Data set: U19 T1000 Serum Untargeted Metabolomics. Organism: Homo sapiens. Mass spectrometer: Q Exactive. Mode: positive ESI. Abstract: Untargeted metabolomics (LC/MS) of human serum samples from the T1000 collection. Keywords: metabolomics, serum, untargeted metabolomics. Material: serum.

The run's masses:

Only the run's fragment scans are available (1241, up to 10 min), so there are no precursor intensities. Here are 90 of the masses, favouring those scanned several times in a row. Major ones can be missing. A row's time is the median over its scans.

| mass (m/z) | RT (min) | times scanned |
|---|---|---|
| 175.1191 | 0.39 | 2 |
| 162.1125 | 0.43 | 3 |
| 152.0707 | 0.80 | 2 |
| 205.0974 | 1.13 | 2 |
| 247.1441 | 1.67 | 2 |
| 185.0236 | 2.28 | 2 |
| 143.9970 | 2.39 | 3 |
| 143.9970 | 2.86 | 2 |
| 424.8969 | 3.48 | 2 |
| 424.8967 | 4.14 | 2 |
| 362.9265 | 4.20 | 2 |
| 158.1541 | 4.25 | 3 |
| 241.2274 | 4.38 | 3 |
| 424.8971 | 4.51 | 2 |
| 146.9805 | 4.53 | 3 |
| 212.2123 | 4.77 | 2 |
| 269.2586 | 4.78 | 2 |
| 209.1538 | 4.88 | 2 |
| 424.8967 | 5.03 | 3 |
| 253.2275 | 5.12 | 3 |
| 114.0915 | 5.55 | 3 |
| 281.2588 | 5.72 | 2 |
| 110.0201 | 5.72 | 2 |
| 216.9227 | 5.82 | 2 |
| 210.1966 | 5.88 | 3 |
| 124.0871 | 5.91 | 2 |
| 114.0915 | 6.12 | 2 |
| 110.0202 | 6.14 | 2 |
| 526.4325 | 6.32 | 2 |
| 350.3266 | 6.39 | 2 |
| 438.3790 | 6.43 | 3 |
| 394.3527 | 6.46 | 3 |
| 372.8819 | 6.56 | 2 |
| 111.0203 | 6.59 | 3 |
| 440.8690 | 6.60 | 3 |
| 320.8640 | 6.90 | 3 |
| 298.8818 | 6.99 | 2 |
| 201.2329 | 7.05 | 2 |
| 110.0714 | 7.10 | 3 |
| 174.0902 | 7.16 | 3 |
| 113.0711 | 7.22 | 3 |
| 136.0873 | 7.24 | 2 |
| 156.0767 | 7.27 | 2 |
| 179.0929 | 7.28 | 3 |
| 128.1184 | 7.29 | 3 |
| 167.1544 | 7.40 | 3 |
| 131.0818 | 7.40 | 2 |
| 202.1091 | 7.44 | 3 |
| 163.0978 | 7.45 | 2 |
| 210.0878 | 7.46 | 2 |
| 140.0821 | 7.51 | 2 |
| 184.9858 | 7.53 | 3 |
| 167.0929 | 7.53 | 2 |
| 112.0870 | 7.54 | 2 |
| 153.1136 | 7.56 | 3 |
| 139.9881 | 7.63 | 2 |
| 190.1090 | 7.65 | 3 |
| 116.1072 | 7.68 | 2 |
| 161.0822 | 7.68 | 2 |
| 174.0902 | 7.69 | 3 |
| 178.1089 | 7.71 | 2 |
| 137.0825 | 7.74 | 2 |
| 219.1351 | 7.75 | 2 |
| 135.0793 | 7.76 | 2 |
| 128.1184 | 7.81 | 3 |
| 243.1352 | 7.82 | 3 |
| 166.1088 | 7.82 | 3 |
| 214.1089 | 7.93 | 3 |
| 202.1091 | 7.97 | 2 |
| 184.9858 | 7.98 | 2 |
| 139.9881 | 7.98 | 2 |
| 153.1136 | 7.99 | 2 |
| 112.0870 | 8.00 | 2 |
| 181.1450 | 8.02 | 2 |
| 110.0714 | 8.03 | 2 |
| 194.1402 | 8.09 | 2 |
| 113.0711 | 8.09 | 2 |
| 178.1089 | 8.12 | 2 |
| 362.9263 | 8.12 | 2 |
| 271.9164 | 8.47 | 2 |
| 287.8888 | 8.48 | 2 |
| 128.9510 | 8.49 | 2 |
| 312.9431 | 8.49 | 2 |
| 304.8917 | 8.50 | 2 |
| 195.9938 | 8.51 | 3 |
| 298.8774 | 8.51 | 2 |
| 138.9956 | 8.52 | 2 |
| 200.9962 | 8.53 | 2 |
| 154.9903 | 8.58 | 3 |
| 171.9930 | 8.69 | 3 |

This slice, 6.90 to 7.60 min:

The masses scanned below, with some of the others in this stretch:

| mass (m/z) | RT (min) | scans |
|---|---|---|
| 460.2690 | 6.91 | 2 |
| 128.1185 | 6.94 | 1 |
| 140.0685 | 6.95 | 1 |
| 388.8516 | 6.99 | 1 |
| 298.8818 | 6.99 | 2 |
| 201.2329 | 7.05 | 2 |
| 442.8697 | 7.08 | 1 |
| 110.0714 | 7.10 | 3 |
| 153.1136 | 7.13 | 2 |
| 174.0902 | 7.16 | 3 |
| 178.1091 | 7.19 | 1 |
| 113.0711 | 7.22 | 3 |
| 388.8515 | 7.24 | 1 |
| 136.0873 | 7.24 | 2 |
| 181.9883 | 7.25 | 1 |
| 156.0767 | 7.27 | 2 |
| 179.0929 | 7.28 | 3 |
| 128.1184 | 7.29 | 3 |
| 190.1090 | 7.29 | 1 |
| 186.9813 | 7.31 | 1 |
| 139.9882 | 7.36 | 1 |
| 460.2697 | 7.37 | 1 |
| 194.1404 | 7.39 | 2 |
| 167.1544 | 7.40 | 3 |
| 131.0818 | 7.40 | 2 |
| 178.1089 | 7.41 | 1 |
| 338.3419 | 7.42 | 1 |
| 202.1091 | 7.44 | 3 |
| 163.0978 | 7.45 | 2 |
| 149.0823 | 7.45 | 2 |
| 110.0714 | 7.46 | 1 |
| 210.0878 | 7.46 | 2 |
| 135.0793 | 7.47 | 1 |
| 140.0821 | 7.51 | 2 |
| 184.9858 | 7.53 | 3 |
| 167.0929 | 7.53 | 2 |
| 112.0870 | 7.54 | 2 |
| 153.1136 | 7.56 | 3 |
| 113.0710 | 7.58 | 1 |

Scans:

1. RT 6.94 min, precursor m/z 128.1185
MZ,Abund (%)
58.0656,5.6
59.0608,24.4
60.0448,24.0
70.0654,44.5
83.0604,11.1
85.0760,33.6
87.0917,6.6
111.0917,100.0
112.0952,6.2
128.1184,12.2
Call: The ion is C6H14N3+. (p = 1.00).
Possible structures for C6H13N3 [M+H]+ (probability):
  2-(2-methyl-4,5-dihydroimidazol-1-yl)ethanamine, CC1=NCCN1CCN, p=0.10
  none of these, p=0.90

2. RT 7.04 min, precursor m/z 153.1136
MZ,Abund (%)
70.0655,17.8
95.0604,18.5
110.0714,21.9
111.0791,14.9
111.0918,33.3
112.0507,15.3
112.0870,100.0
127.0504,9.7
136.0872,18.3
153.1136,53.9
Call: The ion is C7H13N4+. (p = 0.98)

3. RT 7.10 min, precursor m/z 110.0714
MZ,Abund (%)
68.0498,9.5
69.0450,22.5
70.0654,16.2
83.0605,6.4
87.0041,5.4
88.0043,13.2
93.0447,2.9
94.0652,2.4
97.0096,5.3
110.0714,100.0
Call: The ion is C5H8N3+. (p = 1.00)

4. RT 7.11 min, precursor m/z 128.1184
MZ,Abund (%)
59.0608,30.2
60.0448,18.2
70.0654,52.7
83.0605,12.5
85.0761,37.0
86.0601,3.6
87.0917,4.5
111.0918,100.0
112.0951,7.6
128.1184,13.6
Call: The ion is C6H14N3+. (p = 1.00).
Possible structures for C6H13N3 [M+H]+ (probability):
  2-(2-methyl-4,5-dihydroimidazol-1-yl)ethanamine, CC1=NCCN1CCN, p=0.10
  none of these, p=0.90

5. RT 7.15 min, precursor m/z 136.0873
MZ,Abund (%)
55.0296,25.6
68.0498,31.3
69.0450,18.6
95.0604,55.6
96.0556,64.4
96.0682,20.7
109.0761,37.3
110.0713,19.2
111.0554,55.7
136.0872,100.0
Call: The ion is C7H10N3+. (p = 0.94)

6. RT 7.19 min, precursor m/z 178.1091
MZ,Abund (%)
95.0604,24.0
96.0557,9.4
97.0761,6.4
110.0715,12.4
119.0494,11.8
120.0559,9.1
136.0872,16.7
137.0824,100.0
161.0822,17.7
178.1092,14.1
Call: The ion is C8H12N5+. (p = 1.00)

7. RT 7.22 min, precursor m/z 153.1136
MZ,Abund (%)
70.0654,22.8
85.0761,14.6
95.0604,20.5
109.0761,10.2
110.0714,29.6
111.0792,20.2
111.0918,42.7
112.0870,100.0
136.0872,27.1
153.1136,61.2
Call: The ion is C7H13N4+. (p = 0.98)

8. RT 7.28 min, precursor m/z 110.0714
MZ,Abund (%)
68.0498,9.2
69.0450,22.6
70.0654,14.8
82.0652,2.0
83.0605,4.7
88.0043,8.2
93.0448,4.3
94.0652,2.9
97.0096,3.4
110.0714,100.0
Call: The ion is C5H8N3+. (p = 1.00)

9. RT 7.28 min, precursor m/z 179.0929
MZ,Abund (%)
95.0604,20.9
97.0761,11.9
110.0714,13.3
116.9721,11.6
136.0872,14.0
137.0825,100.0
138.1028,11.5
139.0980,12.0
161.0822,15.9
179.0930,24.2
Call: The ion is C8H11N4O+. (p = 0.96)

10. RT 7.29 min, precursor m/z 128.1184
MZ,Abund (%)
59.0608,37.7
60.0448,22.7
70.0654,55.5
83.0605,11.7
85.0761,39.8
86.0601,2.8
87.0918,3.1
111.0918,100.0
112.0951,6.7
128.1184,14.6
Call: The ion is C6H14N3+. (p = 1.00).
Possible structures for C6H13N3 [M+H]+ (probability):
  2-(2-methyl-4,5-dihydroimidazol-1-yl)ethanamine, CC1=NCCN1CCN, p=0.10
  none of these, p=0.90

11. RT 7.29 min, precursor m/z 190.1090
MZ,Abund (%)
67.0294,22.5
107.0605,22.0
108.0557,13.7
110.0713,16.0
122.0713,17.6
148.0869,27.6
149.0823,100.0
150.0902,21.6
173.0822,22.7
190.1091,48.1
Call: The ion is C9H12N5+. (p = 0.99)

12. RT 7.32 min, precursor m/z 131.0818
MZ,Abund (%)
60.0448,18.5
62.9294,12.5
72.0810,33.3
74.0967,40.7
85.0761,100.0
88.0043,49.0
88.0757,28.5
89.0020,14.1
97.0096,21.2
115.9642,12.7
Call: Likely formula C5H10N2O2 ([M+H]+, ion C5H11N2O2+). (p = 0.95)

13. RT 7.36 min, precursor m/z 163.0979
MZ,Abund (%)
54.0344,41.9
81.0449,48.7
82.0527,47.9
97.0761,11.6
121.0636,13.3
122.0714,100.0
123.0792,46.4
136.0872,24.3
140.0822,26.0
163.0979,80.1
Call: The ion is C8H11N4+. (p = 1.00)

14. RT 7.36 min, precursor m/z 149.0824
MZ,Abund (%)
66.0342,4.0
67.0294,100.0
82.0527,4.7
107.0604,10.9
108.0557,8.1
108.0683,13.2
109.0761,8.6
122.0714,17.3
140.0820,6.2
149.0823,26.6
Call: The ion is C7H9N4+. (p = 1.00)

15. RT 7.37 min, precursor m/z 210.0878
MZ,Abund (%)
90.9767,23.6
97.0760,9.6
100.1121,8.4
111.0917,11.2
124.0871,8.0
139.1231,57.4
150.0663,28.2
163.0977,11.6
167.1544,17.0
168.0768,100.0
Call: The ion is C9H12N3O3+. (p = 0.99)

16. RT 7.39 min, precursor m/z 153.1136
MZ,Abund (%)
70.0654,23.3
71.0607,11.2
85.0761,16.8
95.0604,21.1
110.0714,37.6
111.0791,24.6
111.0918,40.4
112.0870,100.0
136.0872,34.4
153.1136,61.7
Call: The ion is C7H13N4+. (p = 0.98)

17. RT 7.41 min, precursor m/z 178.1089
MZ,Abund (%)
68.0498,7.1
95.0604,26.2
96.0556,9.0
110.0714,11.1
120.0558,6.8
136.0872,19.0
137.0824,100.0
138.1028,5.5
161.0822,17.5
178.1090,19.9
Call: The ion is C8H12N5+. (p = 1.00)

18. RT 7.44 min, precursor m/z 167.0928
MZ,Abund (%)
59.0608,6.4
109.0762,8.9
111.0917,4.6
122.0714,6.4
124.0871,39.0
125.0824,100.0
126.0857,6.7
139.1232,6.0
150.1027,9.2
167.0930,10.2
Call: The ion is C7H11N4O+. (p = 0.98) Class: Organonitrogen compounds.

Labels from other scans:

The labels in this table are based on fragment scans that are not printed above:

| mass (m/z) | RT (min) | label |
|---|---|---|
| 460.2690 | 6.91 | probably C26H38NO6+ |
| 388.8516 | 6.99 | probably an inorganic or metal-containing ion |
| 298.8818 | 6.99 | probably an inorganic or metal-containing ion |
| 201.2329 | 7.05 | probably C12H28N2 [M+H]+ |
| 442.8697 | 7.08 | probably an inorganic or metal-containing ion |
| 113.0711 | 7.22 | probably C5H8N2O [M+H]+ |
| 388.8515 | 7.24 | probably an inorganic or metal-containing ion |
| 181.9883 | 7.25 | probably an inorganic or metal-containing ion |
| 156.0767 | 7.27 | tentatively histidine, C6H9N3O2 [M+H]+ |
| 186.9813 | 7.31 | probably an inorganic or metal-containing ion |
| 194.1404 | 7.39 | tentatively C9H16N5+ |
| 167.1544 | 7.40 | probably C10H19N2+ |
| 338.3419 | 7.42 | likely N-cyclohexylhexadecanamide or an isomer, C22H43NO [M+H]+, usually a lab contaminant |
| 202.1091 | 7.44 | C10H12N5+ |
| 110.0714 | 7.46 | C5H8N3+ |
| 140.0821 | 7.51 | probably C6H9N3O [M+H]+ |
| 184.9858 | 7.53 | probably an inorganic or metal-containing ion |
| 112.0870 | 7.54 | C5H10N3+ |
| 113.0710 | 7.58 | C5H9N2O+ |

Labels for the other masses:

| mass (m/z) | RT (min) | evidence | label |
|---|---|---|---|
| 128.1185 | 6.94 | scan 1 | C6H14N3+ |
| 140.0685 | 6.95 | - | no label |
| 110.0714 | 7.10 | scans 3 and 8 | C5H8N3+ |
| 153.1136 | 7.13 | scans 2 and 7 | C7H13N4+ |
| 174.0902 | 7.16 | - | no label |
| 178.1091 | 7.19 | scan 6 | C8H12N5+ |
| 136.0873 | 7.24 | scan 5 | C7H10N3+ |
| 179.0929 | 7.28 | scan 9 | C8H11N4O+ |
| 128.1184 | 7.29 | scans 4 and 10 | C6H14N3+ |
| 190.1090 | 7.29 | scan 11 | C9H12N5+ |
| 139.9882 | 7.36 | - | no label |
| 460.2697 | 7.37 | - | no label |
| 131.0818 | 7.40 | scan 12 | probably C5H10N2O2 [M+H]+ |
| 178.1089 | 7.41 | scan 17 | C8H12N5+ |
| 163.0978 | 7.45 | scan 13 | C8H11N4+ |
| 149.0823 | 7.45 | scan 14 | C7H9N4+ |
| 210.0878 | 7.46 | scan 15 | C9H12N3O3+ |
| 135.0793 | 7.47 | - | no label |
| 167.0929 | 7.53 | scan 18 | C7H11N4O+ |
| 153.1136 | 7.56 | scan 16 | C7H13N4+ |